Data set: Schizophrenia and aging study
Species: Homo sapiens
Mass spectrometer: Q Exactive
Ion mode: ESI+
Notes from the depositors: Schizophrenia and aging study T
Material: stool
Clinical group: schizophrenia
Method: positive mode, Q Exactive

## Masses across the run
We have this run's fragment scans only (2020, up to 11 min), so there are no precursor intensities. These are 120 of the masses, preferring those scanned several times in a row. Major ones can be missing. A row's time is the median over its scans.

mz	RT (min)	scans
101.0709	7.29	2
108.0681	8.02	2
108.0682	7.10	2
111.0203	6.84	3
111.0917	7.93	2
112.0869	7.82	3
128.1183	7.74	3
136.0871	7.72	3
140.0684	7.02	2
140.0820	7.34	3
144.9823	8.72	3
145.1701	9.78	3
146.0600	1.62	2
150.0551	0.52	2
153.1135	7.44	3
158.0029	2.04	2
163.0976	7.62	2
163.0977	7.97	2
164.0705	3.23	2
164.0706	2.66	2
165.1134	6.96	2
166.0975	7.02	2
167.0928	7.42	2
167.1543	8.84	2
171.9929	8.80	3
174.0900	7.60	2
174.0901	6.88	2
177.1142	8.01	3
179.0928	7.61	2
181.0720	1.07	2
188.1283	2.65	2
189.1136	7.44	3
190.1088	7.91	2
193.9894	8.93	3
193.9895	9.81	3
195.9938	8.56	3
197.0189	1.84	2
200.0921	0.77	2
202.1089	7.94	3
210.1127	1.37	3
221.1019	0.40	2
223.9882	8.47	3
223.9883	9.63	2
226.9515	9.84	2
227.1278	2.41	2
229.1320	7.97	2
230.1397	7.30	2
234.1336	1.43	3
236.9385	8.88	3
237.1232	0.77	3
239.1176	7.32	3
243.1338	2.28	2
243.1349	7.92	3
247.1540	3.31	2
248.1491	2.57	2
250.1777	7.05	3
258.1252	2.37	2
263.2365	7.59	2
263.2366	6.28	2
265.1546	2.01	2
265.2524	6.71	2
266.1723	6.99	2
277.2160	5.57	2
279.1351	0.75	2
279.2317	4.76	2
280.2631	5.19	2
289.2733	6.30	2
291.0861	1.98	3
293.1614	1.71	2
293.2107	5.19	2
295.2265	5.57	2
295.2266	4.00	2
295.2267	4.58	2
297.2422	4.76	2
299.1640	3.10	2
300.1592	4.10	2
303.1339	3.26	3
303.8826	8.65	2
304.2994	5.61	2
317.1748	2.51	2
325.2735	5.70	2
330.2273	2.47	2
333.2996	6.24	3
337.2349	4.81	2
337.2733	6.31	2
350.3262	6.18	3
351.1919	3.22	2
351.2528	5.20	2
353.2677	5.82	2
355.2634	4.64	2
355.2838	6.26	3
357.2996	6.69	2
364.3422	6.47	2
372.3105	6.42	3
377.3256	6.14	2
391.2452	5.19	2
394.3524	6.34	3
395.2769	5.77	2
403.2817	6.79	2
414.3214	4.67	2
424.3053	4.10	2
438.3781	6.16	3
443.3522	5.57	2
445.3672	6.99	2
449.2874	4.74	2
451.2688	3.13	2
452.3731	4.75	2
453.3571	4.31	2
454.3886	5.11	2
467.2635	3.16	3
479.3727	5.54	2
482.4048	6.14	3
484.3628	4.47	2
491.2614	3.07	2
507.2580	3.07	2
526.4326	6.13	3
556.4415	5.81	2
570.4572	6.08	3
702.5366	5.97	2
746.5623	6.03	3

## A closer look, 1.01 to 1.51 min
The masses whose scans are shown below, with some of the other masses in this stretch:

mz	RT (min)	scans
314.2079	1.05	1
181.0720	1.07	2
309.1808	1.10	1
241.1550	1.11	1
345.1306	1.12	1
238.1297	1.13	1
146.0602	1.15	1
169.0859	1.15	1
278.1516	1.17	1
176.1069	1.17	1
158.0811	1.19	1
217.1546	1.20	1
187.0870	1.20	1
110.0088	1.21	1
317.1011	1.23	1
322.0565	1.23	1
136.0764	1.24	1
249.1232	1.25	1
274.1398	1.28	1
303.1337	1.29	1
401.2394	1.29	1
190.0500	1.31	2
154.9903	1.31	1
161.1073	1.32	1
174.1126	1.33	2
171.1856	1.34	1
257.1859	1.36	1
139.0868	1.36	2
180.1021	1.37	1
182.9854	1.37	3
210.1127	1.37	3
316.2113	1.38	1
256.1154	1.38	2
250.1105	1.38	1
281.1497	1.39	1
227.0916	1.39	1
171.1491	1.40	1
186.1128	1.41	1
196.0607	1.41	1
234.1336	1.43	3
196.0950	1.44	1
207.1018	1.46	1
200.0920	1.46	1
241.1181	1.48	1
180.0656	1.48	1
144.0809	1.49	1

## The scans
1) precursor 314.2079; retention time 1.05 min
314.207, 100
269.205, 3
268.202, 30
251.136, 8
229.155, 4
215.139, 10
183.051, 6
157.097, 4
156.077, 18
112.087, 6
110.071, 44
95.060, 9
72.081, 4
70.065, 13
Ion formula probably C15H28N3O4+.
Assigned peaks:
70.065: C4H8N+
72.081: C4H10N+
95.060: C5H7N2+
110.071: C5H8N3+
112.087: C5H10N3+
156.077: C6H10N3O2+
157.097: C7H13N2O2+
215.139: C10H19N2O3+
229.155: C11H21N2O3+
268.202: C14H26N3O2+
314.207: precursor

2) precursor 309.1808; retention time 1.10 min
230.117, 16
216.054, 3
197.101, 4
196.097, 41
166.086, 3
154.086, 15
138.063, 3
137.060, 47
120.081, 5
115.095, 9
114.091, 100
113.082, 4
Ion C16H25N2O4+, likely [M+H]+ of C16H24N2O4; structure open.
Assigned peaks:
114.091: C6H12NO+
120.081: C8H10N+
137.060: C8H9O2+
154.086: C8H12NO2+
196.097: C10H14NO3+
230.117: C14H16NO2+

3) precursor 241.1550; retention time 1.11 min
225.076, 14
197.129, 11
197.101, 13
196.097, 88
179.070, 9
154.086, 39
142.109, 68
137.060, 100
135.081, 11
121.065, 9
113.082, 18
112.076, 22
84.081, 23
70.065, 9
Ion formula probably C12H21N2O3+. Class: Phenols.
Assigned peaks:
70.065: C4H8N+
84.081: C5H10N+
112.076: C6H10NO+
121.065: C8H9O+
135.081: C9H11O+
137.060: C8H9O2+
154.086: C8H12NO2+
196.097: C10H14NO3+
197.129: C10H17N2O2+
Ranked candidates for C12H17NO3 [M+NH4]+:
0.14 N-[2-(3,4-dihydroxyphenyl)ethyl]butanamide, CCCC(=O)NCCc1ccc(O)c(O)c1 (in silico)
0.86 not listed

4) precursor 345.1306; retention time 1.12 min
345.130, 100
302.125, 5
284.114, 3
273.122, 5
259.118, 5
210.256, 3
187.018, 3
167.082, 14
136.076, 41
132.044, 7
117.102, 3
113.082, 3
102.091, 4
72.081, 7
Formula candidates: C15H17N6O4+ 0.14. Neutral losses: HNCO to 302.125. Fragments with one fitting formula: 167.082 C8H11N2O2+, 136.076 C8H10NO+, 117.102 C5H13N2O+, 113.082 C4H9N4+, 102.091 C5H12NO+, 72.081 C4H10N+. Commonly read as 136.076 (tyrosine immonium), though other structures fit.

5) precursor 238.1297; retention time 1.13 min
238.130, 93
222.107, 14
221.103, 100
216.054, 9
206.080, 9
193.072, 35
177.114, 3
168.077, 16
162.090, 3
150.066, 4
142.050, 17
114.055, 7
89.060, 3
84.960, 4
Formula only (level 4): ion C10H16N5O2+; adduct uncertain.
Assigned peaks:
114.055: C5H8NO2+
168.077: C7H10N3O2+
193.072: C8H9N4O2+
221.103: C10H13N4O2+
238.130: precursor

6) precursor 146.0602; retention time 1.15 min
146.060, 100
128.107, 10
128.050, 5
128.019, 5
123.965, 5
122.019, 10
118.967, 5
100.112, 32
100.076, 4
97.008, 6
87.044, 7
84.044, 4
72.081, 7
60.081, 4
The ion is C9H8NO+. This scan alone may not settle the call.

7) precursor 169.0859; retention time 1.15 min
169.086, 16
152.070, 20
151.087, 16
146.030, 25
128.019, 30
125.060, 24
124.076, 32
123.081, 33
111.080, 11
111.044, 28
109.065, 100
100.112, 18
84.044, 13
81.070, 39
The ion is C9H13O3+. This scan alone may not settle the call.
Assigned peaks:
81.070: C6H9+
109.065: C7H9O+
111.044: C6H7O2+
111.080: C7H11O+
123.081: C8H11O+
125.060: C7H9O2+
169.086: precursor

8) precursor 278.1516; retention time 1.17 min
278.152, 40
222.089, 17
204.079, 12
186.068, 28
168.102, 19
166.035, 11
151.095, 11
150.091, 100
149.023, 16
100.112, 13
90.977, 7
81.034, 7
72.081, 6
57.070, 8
Formula candidates: C12H25NO4P+ 0.44. Neutral losses: C4H8 to 222.089. Fragments with one fitting formula: 150.091 C9H12NO+, 100.112 C6H14N+, 81.034 C5H5O+, 72.081 C4H10N+, 57.070 C4H9+.

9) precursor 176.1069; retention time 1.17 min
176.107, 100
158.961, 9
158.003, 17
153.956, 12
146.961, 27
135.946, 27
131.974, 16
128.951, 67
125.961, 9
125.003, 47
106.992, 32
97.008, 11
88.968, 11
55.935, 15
Not annotated.

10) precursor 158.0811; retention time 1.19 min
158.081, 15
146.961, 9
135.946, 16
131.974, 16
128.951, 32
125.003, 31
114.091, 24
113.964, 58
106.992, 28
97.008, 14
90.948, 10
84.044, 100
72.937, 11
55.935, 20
Ion C7H12NO3+, likely [M+H]+ of C7H11NO3; structure open. Much of the strong signal is not assigned to this ion.

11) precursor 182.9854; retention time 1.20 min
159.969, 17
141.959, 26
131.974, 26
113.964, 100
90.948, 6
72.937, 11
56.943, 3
Likely inorganic or metal-containing ion.

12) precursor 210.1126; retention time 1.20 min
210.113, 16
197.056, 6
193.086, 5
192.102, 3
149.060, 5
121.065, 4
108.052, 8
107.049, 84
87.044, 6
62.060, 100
Ion C11H16NO3+, likely [M+H]+ of C11H15NO3; structure open.
Assigned peaks:
62.060: C2H8NO+
87.044: C4H7O2+
107.049: C7H7O+
121.065: C8H9O+
149.060: C9H9O2+
193.086: C11H13O3+
210.113: precursor
Ranked candidates for C11H15NO3 [M+H]+:
0.28 N-(2-hydroxyethyl)-3-(4-hydroxyphenyl)propanamide, O=C(CCc1ccc(O)cc1)NCCO
0.11 NCCOC(=O)CCc1ccc(O)cc1 (in silico)
0.61 not listed

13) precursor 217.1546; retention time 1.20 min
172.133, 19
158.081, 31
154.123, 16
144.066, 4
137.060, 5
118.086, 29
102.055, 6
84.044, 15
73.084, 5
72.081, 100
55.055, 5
Ion C10H21N2O3+, likely [M+H]+ of C10H20N2O3; structure open.
Assigned peaks:
55.055: C4H7+
72.081: C4H10N+
84.044: C4H6NO+
102.055: C4H8NO2+
118.086: C5H12NO2+
154.123: C9H16NO+
158.081: C7H12NO3+
172.133: C9H18NO2+

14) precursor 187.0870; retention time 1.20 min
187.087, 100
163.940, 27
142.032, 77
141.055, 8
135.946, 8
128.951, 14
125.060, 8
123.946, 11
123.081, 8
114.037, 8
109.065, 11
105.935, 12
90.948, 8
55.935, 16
Fragments with one fitting formula: 123.081 C8H11O+, 109.065 C7H9O+.

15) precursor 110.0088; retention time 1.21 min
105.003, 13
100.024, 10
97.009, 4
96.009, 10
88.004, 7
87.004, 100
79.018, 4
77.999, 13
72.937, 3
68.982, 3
Reads as magnesium adduct ion (MgC3H4NO2+).

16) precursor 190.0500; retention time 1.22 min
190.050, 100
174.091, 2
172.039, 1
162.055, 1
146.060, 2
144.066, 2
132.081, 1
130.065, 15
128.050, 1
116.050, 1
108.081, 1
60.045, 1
Ion C10H8NO3+, likely [M+H]+ of C10H7NO3; structure open. This scan alone may not settle the call.
Assigned peaks:
116.050: C8H6N+
128.050: C9H6N+
146.060: C9H8NO+
162.055: C9H8NO2+
172.039: C10H6NO2+
190.050: precursor

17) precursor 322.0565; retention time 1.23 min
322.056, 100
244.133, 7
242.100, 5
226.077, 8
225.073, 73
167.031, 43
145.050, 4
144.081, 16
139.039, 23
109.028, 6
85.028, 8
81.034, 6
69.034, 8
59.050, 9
Ion formula probably C9H17NNaO8S+.
Assigned peaks:
59.050: C3H7O+
69.034: C4H5O+
81.034: C5H5O+
85.028: C4H5O2+
109.028: C6H5O2+
139.039: C7H7O3+
145.050: C6H9O4+
167.031: C6H8NaO4+
225.073: C9H14NaO5+
242.100: C9H17NNaO5+
322.056: precursor
Ranked candidates for C9H17NO8S [M+Na]+:
0.07 CC1(C)OC2C(O)C(O)COC2(COS(N)(=O)=O)O1
0.03 CC1(C)OC2COC(O)(COS(N)(=O)=O)C(O)C2O1
0.90 not listed

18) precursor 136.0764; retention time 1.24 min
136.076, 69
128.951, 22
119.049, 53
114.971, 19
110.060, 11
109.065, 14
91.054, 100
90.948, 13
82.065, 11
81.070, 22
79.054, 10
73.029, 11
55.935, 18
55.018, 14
Neutral losses: NH3 to 119.049, HCN to 109.065, CH3NO to 91.054. Fragments with one fitting formula: 110.060 C6H8NO+, 109.065 C7H9O+, 91.054 C7H7+, 82.065 C5H8N+, 81.070 C6H9+, 79.054 C6H7+, 55.018 C3H3O+. Commonly read as 91.054 (benzyl or tropylium), though other structures fit.

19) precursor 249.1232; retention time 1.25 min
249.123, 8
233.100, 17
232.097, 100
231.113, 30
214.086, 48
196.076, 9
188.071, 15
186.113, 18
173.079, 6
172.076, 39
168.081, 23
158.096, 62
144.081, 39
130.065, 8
Ion C13H17N2O3+, likely [M+H]+ of C13H16N2O3; structure open.
Assigned peaks:
130.065: C9H8N+
144.081: C10H10N+
158.096: C11H12N+
168.081: C12H10N+
172.076: C11H10NO+
188.071: C11H10NO2+
196.076: C13H10NO+
214.086: C13H12NO2+
231.113: C13H15N2O2+
232.097: C13H14NO3+
249.123: precursor
Ranked candidates for C13H16N2O3 [M+H]+:
0.19 2-amino-3-[2-(2-hydroxyethyl)-1H-indol-3-yl]propanoic acid, NC(Cc1c(CCO)[nH]c2ccccc12)C(=O)O
0.03 NC(CC12OCCC1Nc1ccccc12)C(=O)O
0.03 NC(CC12CCOC1Nc1ccccc12)C(=O)O
0.75 not listed

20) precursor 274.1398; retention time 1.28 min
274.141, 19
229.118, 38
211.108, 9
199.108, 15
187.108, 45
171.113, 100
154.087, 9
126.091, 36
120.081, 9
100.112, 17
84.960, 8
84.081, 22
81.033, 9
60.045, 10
Ion C11H20N3O5+, likely [M+H]+ of C11H19N3O5; structure open.
Assigned peaks:
60.045: C2H6NO+
81.033: C5H5O+
84.081: C5H10N+
100.112: C6H14N+
120.081: C8H10N+
126.091: C7H12NO+
154.087: C8H12NO2+
171.113: C8H15N2O2+
187.108: C8H15N2O3+
199.108: C9H15N2O3+
211.108: C10H15N2O3+
229.118: C10H17N2O4+
274.141: precursor

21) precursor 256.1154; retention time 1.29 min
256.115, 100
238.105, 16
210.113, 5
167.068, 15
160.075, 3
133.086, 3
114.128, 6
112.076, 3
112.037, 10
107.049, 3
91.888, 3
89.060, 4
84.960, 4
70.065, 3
Ion C10H19NNaO5+, likely [M+Na]+ of C10H19NO5; structure open.
Assigned peaks:
70.065: C4H8N+
89.060: C4H9O2+
107.049: C7H7O+
112.037: C3H7NNaO2+
112.076: C6H10NO+
114.128: C7H16N+
133.086: C6H13O3+
160.075: C10H10NO+
167.068: C7H12NaO3+
238.105: C10H17NNaO4+
256.115: precursor
Ranked candidates for C10H19NO5 [M+Na]+:
0.22 CC(O)C(C)(C)C(O)C(=O)NCCC(=O)O
0.05 COC(C(=O)NCCC(=O)O)C(C)(C)CO
0.73 not listed

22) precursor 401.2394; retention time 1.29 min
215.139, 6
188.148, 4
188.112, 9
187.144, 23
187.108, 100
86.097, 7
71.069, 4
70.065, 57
Ion C18H33N4O6+, likely [M+H]+ of C18H32N4O6; structure open. Class: Polypeptides.
Assigned peaks:
70.065: C4H8N+
86.097: C5H12N+
187.108: C8H15N2O3+
187.144: C9H19N2O2+
215.139: C10H19N2O3+
Ranked candidates for C18H32N4O6 [M+H]+:
0.08 CCC(C)C(NC(=O)C(N)C(C)O)C(=O)N1CCCC1C(=O)NC(C)C(=O)O (in silico)
0.06 CC(C)CC(NC(=O)C(N)C(C)O)C(=O)N1CCCC1C(=O)NC(C)C(=O)O (in silico)
0.86 not listed

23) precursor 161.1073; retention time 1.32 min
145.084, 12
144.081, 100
Ion C10H13N2+, likely [M+H]+ of C10H12N2; structure open. Class: Indoles and derivatives.
Assigned peaks:
144.081: C10H10N+
Ranked candidates for C10H12N2 [M+H]+:
0.20 Tryptamine, NCCc1c[nH]c2ccccc12
0.80 not listed

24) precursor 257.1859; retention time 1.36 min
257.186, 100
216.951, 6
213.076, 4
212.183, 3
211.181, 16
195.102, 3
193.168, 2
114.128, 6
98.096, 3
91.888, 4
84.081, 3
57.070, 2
Ion formula probably C13H25N2O3+. Class: Carboxylic acids and derivatives.
Assigned peaks:
57.070: C4H9+
84.081: C5H10N+
98.096: C6H12N+
114.128: C7H16N+
211.181: C12H23N2O+
257.186: precursor

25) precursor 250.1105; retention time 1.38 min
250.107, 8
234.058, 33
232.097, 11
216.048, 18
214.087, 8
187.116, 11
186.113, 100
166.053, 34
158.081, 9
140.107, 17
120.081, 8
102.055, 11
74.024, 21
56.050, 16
Ion C10H20NO4S+, likely [M+H]+ of C10H19NO4S; structure open.
Assigned peaks:
56.050: C3H6N+
74.024: C2H4NO2+
102.055: C4H8NO2+
120.081: C8H10N+
140.107: C8H14NO+
158.081: C7H12NO3+
166.053: C5H12NO3S+
186.113: C9H16NO3+
Ranked candidates for C10H19NO4S [M+H]+:
0.12 CCCCC(=O)NC(CCS(C)=O)C(=O)O (in silico)
0.88 not listed

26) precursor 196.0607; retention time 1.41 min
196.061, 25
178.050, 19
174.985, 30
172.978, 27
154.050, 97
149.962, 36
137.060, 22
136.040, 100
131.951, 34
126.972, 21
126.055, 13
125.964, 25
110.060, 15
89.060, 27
Ion C9H10NO4+, likely [M+H]+ of C9H9NO4; structure open.
Assigned peaks:
110.060: C6H8NO+
126.055: C6H8NO2+
136.040: C7H6NO2+
137.060: C8H9O2+
154.050: C7H8NO3+
178.050: C9H8NO3+
196.061: precursor

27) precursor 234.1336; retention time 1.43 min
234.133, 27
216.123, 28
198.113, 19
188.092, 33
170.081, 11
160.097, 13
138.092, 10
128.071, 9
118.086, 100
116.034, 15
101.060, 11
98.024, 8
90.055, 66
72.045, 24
Comes out with scan 21, and together they fit one molecule, C10H19NO5, as [M+Na]+ there and [M+H]+ here. The ion is then C10H20NO5+.
Assigned peaks:
72.045: C3H6NO+
90.055: C3H8NO2+
98.024: C4H4NO2+
101.060: C5H9O2+
116.034: C4H6NO3+
118.086: C5H12NO2+
128.071: C6H10NO2+
138.092: C8H12NO+
160.097: C7H14NO3+
170.081: C8H12NO3+
188.092: C8H14NO4+
198.113: C10H16NO3+
216.123: C10H18NO4+
234.133: precursor

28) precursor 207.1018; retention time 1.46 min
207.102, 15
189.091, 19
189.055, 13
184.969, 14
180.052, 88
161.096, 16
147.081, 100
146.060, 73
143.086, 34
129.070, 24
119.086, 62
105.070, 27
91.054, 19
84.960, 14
The ion is C12H15O3+.
Assigned peaks:
91.054: C7H7+
105.070: C8H9+
119.086: C9H11+
129.070: C10H9+
143.086: C11H11+
147.081: C10H11O+
161.096: C11H13O+
189.091: C12H13O2+
207.102: precursor
Ranked candidates for C12H14O3 [M+H]+:
0.06 CC(=O)C=CC=CC=CC1CCC(=O)O1 (in silico)
0.06 1,5,5a,6,7,8a,9,9a-octahydroazuleno[6,7-b]furan-2,8-dione, O=C1CC2CC3C(=O)CCC3CC=C2O1
0.88 not listed

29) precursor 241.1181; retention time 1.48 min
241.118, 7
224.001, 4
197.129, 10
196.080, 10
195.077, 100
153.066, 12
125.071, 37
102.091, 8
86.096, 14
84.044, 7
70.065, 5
Ion C11H17N2O4+, likely [M+H]+ of C11H16N2O4; structure open.
Assigned peaks:
70.065: C4H8N+
84.044: C4H6NO+
86.096: C5H12N+
102.091: C5H12NO+
125.071: C6H9N2O+
153.066: C7H9N2O2+
195.077: C9H11N2O3+
197.129: C10H17N2O2+
241.118: precursor
Ranked candidates for C11H16N2O4 [M+H]+:
0.20 CCOC(=O)CC1NC(=O)C2CCCN2C1=O (in silico)
0.80 not listed

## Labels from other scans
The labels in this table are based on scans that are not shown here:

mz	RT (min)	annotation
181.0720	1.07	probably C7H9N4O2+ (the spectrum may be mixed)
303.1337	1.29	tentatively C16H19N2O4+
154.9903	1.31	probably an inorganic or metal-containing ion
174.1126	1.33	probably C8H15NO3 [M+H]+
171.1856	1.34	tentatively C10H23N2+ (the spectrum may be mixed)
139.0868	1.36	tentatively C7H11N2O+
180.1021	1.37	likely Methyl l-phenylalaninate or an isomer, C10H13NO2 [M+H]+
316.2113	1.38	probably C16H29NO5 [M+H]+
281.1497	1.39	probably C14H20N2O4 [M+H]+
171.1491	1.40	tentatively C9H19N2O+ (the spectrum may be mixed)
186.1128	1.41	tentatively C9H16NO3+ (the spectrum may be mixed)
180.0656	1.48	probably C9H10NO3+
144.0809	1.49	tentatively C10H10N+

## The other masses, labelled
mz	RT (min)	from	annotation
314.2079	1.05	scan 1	tentatively C15H28N3O4+
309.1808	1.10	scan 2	probably C16H24N2O4 [M+H]+
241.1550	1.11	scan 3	tentatively C12H21N2O3+
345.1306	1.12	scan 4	no label
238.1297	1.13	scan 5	C10H16N5O2+
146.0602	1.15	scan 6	probably C9H8NO+
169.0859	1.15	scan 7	probably C9H13O3+
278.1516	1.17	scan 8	no label
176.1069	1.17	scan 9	no label
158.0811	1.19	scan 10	probably C7H11NO3 [M+H]+ (the spectrum may be mixed)
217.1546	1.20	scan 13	probably C10H20N2O3 [M+H]+
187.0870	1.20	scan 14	no label
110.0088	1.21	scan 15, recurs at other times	probably a magnesium adduct ion (perhaps background, or a peak's tail)
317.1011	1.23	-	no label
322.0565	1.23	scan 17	tentatively C9H17NNaO8S+
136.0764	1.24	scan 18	no label
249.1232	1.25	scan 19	probably C13H16N2O3 [M+H]+
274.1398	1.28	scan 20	probably C11H19N3O5 [M+H]+
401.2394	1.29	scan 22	probably C18H32N4O6 [M+H]+
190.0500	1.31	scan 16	probably C10H7NO3 [M+H]+
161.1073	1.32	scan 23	probably C10H12N2 [M+H]+
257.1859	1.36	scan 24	tentatively C13H25N2O3+
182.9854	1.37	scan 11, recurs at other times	probably an inorganic or metal-containing ion (perhaps background, or a peak's tail)
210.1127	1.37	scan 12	probably C11H15NO3 [M+H]+
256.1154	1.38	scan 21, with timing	probably [M+Na]+ of the molecule that gives 234.1336 (C10H19NO5)
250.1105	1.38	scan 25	probably C10H19NO4S [M+H]+
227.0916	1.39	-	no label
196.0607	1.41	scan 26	probably C9H9NO4 [M+H]+
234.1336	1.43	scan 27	probably C10H19NO5 [M+H]+
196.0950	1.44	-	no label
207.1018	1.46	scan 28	C12H15O3+
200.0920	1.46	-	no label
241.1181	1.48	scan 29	probably C11H16N2O4 [M+H]+

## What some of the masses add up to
- At 1.43 min, 2 masses probably come from one molecule, C10H19NO5: 234.1336 [M+H]+ and 256.1154 [M+Na]+.